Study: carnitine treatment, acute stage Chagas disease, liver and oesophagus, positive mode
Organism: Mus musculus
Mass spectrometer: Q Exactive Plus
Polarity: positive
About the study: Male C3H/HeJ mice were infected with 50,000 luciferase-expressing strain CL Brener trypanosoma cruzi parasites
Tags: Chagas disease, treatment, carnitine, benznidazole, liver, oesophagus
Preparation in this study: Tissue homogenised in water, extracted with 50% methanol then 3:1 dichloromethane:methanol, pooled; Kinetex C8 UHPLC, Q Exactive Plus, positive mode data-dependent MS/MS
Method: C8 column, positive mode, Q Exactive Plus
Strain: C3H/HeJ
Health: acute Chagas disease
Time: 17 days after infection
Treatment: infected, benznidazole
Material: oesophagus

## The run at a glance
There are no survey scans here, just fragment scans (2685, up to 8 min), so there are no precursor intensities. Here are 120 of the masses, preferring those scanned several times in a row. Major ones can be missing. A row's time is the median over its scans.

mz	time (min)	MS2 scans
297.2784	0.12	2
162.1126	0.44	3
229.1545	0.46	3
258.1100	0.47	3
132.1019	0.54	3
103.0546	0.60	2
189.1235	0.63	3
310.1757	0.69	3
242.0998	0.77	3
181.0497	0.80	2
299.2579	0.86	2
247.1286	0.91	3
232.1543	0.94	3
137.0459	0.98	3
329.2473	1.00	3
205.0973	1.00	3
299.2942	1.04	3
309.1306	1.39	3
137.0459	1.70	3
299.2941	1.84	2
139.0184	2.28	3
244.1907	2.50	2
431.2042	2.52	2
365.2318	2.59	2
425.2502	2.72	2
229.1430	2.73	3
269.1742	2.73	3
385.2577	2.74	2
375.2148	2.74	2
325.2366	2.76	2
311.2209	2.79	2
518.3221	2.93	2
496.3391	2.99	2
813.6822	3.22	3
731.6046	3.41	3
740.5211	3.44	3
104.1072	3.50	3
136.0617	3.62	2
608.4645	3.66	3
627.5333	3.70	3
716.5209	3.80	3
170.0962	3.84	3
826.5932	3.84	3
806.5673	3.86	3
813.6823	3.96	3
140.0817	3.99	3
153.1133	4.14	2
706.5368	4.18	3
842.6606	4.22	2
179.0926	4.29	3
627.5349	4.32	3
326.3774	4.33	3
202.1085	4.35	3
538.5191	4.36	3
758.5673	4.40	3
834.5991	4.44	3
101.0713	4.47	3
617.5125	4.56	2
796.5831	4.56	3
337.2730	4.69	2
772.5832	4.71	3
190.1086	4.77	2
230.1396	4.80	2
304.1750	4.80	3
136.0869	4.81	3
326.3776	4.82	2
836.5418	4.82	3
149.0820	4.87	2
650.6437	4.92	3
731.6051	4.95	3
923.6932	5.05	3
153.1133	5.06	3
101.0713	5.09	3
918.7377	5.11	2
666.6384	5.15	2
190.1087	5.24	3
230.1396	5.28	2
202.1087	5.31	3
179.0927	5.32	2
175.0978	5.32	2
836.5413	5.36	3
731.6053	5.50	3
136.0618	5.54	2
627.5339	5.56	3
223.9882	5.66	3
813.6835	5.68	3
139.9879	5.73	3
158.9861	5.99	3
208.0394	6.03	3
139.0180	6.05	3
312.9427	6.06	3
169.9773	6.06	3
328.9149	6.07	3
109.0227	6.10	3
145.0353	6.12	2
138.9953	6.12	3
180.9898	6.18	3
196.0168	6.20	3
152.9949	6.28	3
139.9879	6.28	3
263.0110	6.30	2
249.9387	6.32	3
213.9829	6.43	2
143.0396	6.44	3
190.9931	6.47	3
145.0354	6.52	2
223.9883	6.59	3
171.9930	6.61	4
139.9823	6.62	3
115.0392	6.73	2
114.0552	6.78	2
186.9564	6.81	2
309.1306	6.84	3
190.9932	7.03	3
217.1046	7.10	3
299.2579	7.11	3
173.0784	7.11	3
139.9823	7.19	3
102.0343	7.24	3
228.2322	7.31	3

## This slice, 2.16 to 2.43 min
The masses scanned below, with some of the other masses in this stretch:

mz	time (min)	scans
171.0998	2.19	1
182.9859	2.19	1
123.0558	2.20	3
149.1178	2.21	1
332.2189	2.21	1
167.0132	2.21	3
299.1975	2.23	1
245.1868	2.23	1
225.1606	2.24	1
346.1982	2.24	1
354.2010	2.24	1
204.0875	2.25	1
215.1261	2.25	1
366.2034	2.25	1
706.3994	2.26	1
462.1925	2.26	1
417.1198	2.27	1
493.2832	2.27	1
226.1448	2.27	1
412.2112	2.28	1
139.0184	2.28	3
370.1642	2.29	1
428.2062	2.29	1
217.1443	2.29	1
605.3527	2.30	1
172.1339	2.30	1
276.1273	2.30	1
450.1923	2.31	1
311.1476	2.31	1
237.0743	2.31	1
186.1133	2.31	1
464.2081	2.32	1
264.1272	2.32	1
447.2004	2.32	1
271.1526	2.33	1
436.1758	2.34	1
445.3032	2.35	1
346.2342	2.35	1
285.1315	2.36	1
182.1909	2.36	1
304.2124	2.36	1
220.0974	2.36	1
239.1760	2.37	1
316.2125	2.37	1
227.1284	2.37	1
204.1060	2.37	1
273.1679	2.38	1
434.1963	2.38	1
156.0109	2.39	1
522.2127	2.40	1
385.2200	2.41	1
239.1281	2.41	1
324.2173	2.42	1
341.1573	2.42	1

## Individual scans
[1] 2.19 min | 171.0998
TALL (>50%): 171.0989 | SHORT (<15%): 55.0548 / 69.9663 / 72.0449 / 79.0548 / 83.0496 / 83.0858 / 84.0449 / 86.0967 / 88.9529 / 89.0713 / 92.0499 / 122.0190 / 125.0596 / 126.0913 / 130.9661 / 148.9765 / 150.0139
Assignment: Best ion formula, uncertain: C12H12N+. The selected precursor is its M+1 isotope peak.

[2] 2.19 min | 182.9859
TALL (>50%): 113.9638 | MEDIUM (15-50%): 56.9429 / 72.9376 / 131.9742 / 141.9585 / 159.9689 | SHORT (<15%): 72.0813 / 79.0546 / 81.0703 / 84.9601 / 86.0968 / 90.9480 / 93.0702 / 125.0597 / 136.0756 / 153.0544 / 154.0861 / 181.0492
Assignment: Reads as iron adduct ion (FeC5H7N2O2+).

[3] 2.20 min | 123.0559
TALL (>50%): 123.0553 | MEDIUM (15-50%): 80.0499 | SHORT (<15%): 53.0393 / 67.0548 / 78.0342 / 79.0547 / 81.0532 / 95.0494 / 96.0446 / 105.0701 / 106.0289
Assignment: [M+H]+ of C6H6N2O; a weak lead is Nicotinamide, NC(=O)c1cccnc1 or something close to it. Class: Pyridines and derivatives.
Annotated peaks: 123.0553 precursor; 106.0289 C6H4NO+ (NH3 lost); 96.0446 C5H6NO+ (HCN lost); 80.0499 C5H6N+ (HNCO lost); 78.0342 C5H4N+ (CH3NO lost)
Structure candidates for C6H6N2O [M+H]+, most likely first: 44% Nicotinamide, NC(=O)c1cccnc1; 56% something else

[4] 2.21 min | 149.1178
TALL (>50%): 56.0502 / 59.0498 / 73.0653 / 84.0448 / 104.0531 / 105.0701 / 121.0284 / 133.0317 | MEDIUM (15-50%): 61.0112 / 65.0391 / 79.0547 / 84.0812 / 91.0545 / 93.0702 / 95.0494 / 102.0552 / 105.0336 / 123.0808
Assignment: Low-mass fragments fit 84.0812 C5H10N+, 73.0653 C4H9O+, 59.0498 C3H7O+. No confident formula. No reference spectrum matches.

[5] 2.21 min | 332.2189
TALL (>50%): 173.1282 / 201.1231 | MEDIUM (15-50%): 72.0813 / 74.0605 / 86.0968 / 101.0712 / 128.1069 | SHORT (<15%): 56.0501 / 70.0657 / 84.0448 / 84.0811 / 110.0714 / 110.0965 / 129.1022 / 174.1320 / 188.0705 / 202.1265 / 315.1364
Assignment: Likely formula C15H29N3O5 ([M+H]+, ion C15H30N3O5+).
Annotated peaks: 201.1231 C9H17N2O3+; 173.1282 C8H17N2O2+; 129.1022 C6H13N2O+; 128.1069 C7H14NO+; 110.0965 C7H12N+; 110.0714 C5H8N3+; 101.0712 C4H9N2O+; 86.0968 C5H12N+; 84.0811 C5H10N+; 84.0448 C4H6NO+; 74.0605 C3H8NO+; 72.0813 C4H10N+; 70.0657 C4H8N+; 56.0501 C3H6N+
Structure candidates for C15H29N3O5 [M+H]+, most likely first: 20% Thr-Val-Leu, CC(C)CC(NC(=O)C(NC(=O)C(N)C(C)O)C(C)C)C(=O)O; 14% Thr-Val-Ile, CCC(C)C(NC(=O)C(NC(=O)C(N)C(C)O)C(C)C)C(=O)O; 66% something else

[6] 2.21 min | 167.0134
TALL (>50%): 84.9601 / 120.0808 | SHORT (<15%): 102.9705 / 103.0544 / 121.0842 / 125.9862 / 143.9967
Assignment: Reads as calcium adduct ion (CaC5H7N2O2+).

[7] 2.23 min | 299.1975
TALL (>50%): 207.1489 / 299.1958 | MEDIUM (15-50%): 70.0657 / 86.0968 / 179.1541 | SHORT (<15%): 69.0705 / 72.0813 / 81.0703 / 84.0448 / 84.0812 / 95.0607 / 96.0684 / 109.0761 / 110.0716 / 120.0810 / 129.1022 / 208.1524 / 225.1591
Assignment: Candidate ion formulas, none certain: C15H27N2O4+ 0.59. The first would be C15H26N2O4 as [M+H]+. Assuming C15H27N2O4+: fragments: 225.1591 C12H21N2O2+, 207.1489 C12H19N2O+, 179.1541 C11H19N2+, 129.1022 C6H13N2O+, 120.0810 C8H10N+, 109.0761 C6H9N2+, 95.0607 C5H7N2+, 86.0968 C5H12N+, 84.0812 C5H10N+, 84.0448 C4H6NO+, 81.0703 C6H9+, 72.0813 C4H10N+, 70.0657 C4H8N+, 69.0705 C5H9+. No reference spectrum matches.

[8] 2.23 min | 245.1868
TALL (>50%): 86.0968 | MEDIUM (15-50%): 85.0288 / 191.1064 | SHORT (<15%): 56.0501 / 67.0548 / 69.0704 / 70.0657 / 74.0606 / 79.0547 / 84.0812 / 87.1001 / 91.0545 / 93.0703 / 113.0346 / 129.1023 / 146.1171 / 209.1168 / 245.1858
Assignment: Likely formula C12H24N2O3 ([M+H]+, ion C12H25N2O3+). Class: Carboxylic acids and derivatives.
Annotated peaks: 245.1858 precursor; 146.1171 C7H16NO2+ (C5H9NO lost); 113.0346 C4H5N2O2+; 86.0968 C5H12N+; 85.0288 C4H5O2+; 84.0812 C5H10N+; 79.0547 C6H7+; 74.0606 C3H8NO+; 70.0657 C4H8N+; 69.0704 C5H9+; 67.0548 C5H7+

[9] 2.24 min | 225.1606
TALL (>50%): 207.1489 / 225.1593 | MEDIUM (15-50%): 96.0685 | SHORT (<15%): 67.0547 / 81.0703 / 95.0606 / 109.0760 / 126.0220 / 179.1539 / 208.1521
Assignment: Likely formula C12H20N2O2 ([M+H]+, ion C12H21N2O2+).
Annotated peaks: 225.1593 precursor; 207.1489 C12H19N2O+ (H2O lost); 179.1539 C11H19N2+ (CH2O2 lost); 109.0760 C6H9N2+; 95.0606 C5H7N2+

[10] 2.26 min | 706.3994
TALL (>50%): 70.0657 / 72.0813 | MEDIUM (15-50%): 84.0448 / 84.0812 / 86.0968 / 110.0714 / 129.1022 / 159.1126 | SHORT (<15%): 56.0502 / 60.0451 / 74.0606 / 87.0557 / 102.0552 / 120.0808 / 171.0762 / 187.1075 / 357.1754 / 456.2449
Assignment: Low-mass fragments fit 171.0762 C7H11N2O3+, 120.0808 C8H10N+, 110.0714 C5H8N3+, 102.0552 C4H8NO2+, 87.0557 C3H7N2O+, 86.0968 C5H12N+, 84.0812 C5H10N+, 84.0448 C4H6NO+, 74.0606 C3H8NO+, 72.0813 C4H10N+, 70.0657 C4H8N+, 60.0451 C2H6NO+, 56.0502 C3H6N+. No confident formula. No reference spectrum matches.

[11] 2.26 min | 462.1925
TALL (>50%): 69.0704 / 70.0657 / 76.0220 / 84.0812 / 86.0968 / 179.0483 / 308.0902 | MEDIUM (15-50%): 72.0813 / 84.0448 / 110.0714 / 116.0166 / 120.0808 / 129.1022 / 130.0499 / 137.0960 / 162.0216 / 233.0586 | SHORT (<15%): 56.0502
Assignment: Low-mass fragments fit 130.0499 C5H8NO3+, 120.0808 C8H10N+, 110.0714 C5H8N3+, 86.0968 C5H12N+, 84.0812 C5H10N+, 84.0448 C4H6NO+, 72.0813 C4H10N+, 70.0657 C4H8N+, 69.0704 C5H9+, 56.0502 C3H6N+. No confident formula. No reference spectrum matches.

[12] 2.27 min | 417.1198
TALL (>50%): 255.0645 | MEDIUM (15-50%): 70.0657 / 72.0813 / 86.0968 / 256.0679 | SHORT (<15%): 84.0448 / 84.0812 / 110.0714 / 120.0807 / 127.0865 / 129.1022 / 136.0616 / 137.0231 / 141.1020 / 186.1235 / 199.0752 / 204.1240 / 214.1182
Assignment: Low-mass fragments fit 110.0714 C5H8N3+, 86.0968 C5H12N+, 84.0812 C5H10N+, 72.0813 C4H10N+, 70.0657 C4H8N+. No confident formula. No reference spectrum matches.

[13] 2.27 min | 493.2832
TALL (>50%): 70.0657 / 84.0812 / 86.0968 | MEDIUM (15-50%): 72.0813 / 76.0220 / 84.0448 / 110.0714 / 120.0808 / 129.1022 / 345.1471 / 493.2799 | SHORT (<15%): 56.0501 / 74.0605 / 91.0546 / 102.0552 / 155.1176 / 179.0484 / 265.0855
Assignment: Best ion formula, uncertain: C28H37N4O4+.
Annotated peaks: 493.2799 precursor; 345.1471 C21H19N3O2+•; 265.0855 C17H13O3+; 155.1176 C8H15N2O+; 129.1022 C6H13N2O+; 120.0808 C8H10N+; 110.0714 C5H8N3+; 102.0552 C4H8NO2+; 91.0546 C7H7+; 86.0968 C5H12N+; 84.0812 C5H10N+; 84.0448 C4H6NO+; 74.0605 C3H8NO+; 72.0813 C4H10N+; 70.0657 C4H8N+; 56.0501 C3H6N+
Structure candidates for C28H36N4O4 [M+H]+, most likely first: 21% O=C1C2c3cc(ccc3OC2c2ccc(O)cc2)C2CC(O)=NCCCN1CCCCNCCCN2; 79% something else

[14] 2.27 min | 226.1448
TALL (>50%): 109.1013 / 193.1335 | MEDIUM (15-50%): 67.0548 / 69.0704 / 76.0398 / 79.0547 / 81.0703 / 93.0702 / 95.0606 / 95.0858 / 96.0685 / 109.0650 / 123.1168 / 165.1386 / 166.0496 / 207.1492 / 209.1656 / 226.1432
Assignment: Best ion formula, uncertain: C12H20NO3+.
Annotated peaks: 226.1432 precursor; 123.1168 C9H15+; 109.1013 C8H13+; 109.0650 C7H9O+; 95.0858 C7H11+; 93.0702 C7H9+; 81.0703 C6H9+; 79.0547 C6H7+; 76.0398 C2H6NO2+; 69.0704 C5H9+; 67.0548 C5H7+

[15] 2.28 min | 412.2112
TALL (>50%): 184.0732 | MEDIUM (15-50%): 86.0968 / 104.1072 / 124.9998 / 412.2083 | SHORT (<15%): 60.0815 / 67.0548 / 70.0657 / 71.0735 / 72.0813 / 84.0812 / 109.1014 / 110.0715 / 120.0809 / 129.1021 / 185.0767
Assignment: A weak lead: LPC 9:1;O, C17H34NO8P, [M+H]+.
Annotated peaks: 412.2083 precursor; 184.0732 C5H15NO4P+; 124.9998 C2H6O4P+; 120.0809 C8H10N+; 109.1014 C8H13+; 104.1072 C5H14NO+; 86.0968 C5H12N+; 84.0812 C5H10N+; 72.0813 C4H10N+; 70.0657 C4H8N+; 67.0548 C5H7+; 60.0815 C3H10N+

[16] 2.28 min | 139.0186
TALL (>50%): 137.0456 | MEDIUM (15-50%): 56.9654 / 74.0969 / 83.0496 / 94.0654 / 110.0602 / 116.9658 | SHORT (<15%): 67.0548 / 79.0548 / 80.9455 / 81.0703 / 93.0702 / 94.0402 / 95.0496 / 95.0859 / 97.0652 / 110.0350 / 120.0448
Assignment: Likely inorganic or metal-containing ion. A better scan would help confirm this.

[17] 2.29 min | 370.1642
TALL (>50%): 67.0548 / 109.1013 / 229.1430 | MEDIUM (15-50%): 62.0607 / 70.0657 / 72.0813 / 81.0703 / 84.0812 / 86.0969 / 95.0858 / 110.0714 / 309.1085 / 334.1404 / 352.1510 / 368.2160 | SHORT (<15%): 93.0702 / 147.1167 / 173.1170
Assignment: A weak lead: LPE 9:1;O, C14H28NO8P, [M+H]+.
Annotated peaks: 352.1510 C14H27NO7P+ (H2O lost); 334.1404 C14H25NO6P+ (2 H2O lost); 229.1430 C12H21O4+; 173.1170 C9H17O3+; 147.1167 C11H15+; 109.1013 C8H13+; 95.0858 C7H11+; 93.0702 C7H9+; 86.0969 C5H12N+; 84.0812 C5H10N+; 81.0703 C6H9+; 72.0813 C4H10N+; 70.0657 C4H8N+; 67.0548 C5H7+; 62.0607 C2H8NO+

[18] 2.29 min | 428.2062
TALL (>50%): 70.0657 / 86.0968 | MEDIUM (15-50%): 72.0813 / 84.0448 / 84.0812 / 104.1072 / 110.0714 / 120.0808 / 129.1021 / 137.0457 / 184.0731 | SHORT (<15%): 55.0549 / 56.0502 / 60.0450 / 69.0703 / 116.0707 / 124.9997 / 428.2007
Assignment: Likely formula C17H34NO9P ([M+H]+, ion C17H35NO9P+).
Annotated peaks: 428.2007 precursor; 184.0731 C5H15NO4P+; 137.0457 C4H9O5+; 124.9997 C2H6O4P+; 120.0808 C8H10N+; 116.0707 C5H10NO2+; 104.1072 C5H14NO+; 86.0968 C5H12N+; 84.0812 C5H10N+; 84.0448 C4H6NO+; 72.0813 C4H10N+; 70.0657 C4H8N+; 69.0703 C5H9+; 60.0450 C2H6NO+; 56.0502 C3H6N+; 55.0549 C4H7+

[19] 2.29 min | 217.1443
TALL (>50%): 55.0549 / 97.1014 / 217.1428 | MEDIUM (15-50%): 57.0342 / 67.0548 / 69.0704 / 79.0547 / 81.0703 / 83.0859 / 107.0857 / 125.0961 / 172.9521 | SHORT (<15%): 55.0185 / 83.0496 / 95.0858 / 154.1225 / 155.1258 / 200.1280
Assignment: A weak lead: MG 8:0;O, C11H22O5, [M+H-H2O]+. A better scan would help confirm this.
Annotated peaks: 217.1428 precursor; 125.0961 C8H13O+ (C3H8O3 lost); 107.0857 C8H11+; 97.1014 C7H13+; 95.0858 C7H11+; 83.0859 C6H11+; 83.0496 C5H7O+; 81.0703 C6H9+; 79.0547 C6H7+; 69.0704 C5H9+; 67.0548 C5H7+; 57.0342 C3H5O+; 55.0549 C4H7+; 55.0185 C3H3O+

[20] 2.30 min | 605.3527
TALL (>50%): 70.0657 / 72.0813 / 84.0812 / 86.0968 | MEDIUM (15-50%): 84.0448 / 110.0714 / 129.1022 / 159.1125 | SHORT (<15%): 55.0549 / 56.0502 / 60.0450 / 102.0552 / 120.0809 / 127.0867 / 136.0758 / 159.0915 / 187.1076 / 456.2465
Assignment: Likely formula C26H48N6O10 ([M+H]+, ion C26H49N6O10+).
Annotated peaks: 456.2465 C20H34N5O7+; 187.1076 C8H15N2O3+; 159.1125 C7H15N2O2+; 159.0915 C10H11N2+; 136.0758 C8H10NO+; 129.1022 C6H13N2O+; 127.0867 C6H11N2O+; 120.0809 C8H10N+; 110.0714 C5H8N3+; 102.0552 C4H8NO2+; 86.0968 C5H12N+; 84.0812 C5H10N+; 84.0448 C4H6NO+; 72.0813 C4H10N+; 70.0657 C4H8N+; 60.0450 C2H6NO+; 56.0502 C3H6N+; 55.0549 C4H7+

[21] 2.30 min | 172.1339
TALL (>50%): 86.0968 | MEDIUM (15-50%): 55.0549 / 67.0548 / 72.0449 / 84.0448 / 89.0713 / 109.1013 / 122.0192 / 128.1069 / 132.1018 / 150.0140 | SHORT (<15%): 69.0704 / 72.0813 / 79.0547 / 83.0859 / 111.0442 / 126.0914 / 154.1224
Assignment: Best ion formula, uncertain: C9H18NO2+.
Annotated peaks: 154.1224 C9H16NO+ (H2O lost); 132.1018 C6H14NO2+ (C3H4 lost); 128.1069 C7H14NO+ (C2H4O lost); 126.0914 C7H12NO+ (C2H6O lost); 109.1013 C8H13+ (CH5NO2 lost); 86.0968 C5H12N+ (C4H6O2 lost); 84.0448 C4H6NO+ (C5H12O lost); 83.0859 C6H11+ (C3H7NO2 lost); 79.0547 C6H7+; 72.0813 C4H10N+; 72.0449 C3H6NO+; 69.0704 C5H9+; 67.0548 C5H7+; 55.0549 C4H7+

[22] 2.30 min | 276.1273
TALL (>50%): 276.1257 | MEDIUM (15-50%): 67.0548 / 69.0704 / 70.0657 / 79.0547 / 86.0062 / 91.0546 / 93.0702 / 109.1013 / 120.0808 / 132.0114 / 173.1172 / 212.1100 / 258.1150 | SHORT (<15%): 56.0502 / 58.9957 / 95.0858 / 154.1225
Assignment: The ion is C12H22NO4S+. Class: Carboxylic acids and derivatives.
Annotated peaks: 276.1257 precursor; 212.1100 C11H18NOS+ (CH2O2 + H2O lost); 173.1172 C9H17O3+; 154.1225 C9H16NO+; 132.0114 C4H6NO2S+; 120.0808 C8H10N+; 109.1013 C8H13+; 95.0858 C7H11+; 93.0702 C7H9+; 91.0546 C7H7+; 86.0062 C3H4NS+; 79.0547 C6H7+; 70.0657 C4H8N+; 69.0704 C5H9+; 67.0548 C5H7+; 58.9957 C2H3S+; 56.0502 C3H6N+
Structure candidates for C12H21NO4S [M+H]+, most likely first: 41% 2-(7-carboxyheptyl)-1,3-thiazolidine-4-carboxylic acid, O=C(O)CCCCCCCC1NC(C(=O)O)CS1; 59% something else

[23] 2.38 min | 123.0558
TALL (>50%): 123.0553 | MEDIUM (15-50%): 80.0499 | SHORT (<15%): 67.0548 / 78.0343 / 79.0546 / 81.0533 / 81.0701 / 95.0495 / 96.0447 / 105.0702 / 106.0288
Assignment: Likely Nicotinamide, NC(=O)c1cccnc1 (C6H6N2O, [M+H]+).
Annotated peaks: 123.0553 precursor; 106.0288 C6H4NO+ (NH3 lost); 96.0447 C5H6NO+ (HCN lost); 80.0499 C5H6N+ (HNCO lost); 78.0343 C5H4N+ (CH3NO lost)
Structure candidates for C6H6N2O [M+H]+, most likely first: 87% Nicotinamide, NC(=O)c1cccnc1; 5% Isonicotinamide, NC(=O)c1ccncc1; 8% something else

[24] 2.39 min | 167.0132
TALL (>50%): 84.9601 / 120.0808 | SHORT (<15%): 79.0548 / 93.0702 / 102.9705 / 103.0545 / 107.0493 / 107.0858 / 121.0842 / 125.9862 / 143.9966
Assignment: Reads as calcium adduct ion (CaC5H7N2O2+). A better scan would help confirm this.

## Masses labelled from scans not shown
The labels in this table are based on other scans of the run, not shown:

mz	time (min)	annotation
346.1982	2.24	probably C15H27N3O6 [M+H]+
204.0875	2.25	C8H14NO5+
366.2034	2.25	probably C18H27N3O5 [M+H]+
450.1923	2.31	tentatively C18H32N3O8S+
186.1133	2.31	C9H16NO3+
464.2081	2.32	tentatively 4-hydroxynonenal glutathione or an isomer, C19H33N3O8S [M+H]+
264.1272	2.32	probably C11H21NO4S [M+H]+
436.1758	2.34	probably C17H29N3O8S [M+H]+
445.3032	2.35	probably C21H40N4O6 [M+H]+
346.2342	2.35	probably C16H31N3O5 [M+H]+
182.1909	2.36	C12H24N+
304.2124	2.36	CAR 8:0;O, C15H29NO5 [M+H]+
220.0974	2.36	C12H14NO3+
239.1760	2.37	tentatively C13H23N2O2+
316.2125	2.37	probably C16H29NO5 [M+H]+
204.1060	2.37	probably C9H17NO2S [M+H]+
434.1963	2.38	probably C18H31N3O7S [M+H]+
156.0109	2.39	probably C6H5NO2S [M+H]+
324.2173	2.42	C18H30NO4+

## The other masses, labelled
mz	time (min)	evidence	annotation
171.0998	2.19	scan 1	perhaps an isotope peak of C12H12N+
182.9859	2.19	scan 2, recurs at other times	probably an iron adduct ion (perhaps background, or a peak's tail)
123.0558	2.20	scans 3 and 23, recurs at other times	likely Nicotinamide, C6H6N2O [M+H]+ (perhaps background, or a peak's tail)
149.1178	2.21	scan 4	no label
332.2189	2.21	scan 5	probably C15H29N3O5 [M+H]+
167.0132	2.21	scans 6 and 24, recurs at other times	probably a calcium adduct ion (perhaps background, or a peak's tail)
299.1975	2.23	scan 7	no label
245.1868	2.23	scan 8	probably C12H24N2O3 [M+H]+
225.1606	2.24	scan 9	probably C12H20N2O2 [M+H]+
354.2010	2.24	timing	probably [M+Na]+ of the molecule that gives 332.2189 (C15H29N3O5)
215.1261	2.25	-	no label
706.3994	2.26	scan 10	no label
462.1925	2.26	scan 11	no label
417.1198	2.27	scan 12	no label
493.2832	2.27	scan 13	tentatively C28H37N4O4+
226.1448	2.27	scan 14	tentatively C12H20NO3+
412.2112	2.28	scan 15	tentatively LPC 9:1;O, C17H34NO8P [M+H]+
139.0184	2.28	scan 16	probably an inorganic or metal-containing ion
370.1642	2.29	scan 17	tentatively LPE 9:1;O, C14H28NO8P [M+H]+
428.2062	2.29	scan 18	probably C17H34NO9P [M+H]+
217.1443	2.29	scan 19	tentatively MG 8:0;O, C11H22O5 [M+H-H2O]+
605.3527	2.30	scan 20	probably C26H48N6O10 [M+H]+
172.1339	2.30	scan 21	tentatively C9H18NO2+
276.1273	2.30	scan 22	C12H22NO4S+
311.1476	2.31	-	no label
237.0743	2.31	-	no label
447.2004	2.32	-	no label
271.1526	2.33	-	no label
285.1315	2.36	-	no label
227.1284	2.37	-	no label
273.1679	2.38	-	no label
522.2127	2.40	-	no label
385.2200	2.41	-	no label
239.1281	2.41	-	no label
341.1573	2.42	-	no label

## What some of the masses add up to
- At 2.21 min, 2 masses probably come from one molecule, C15H29N3O5: 332.2189 [M+H]+ and 354.2010 [M+Na]+.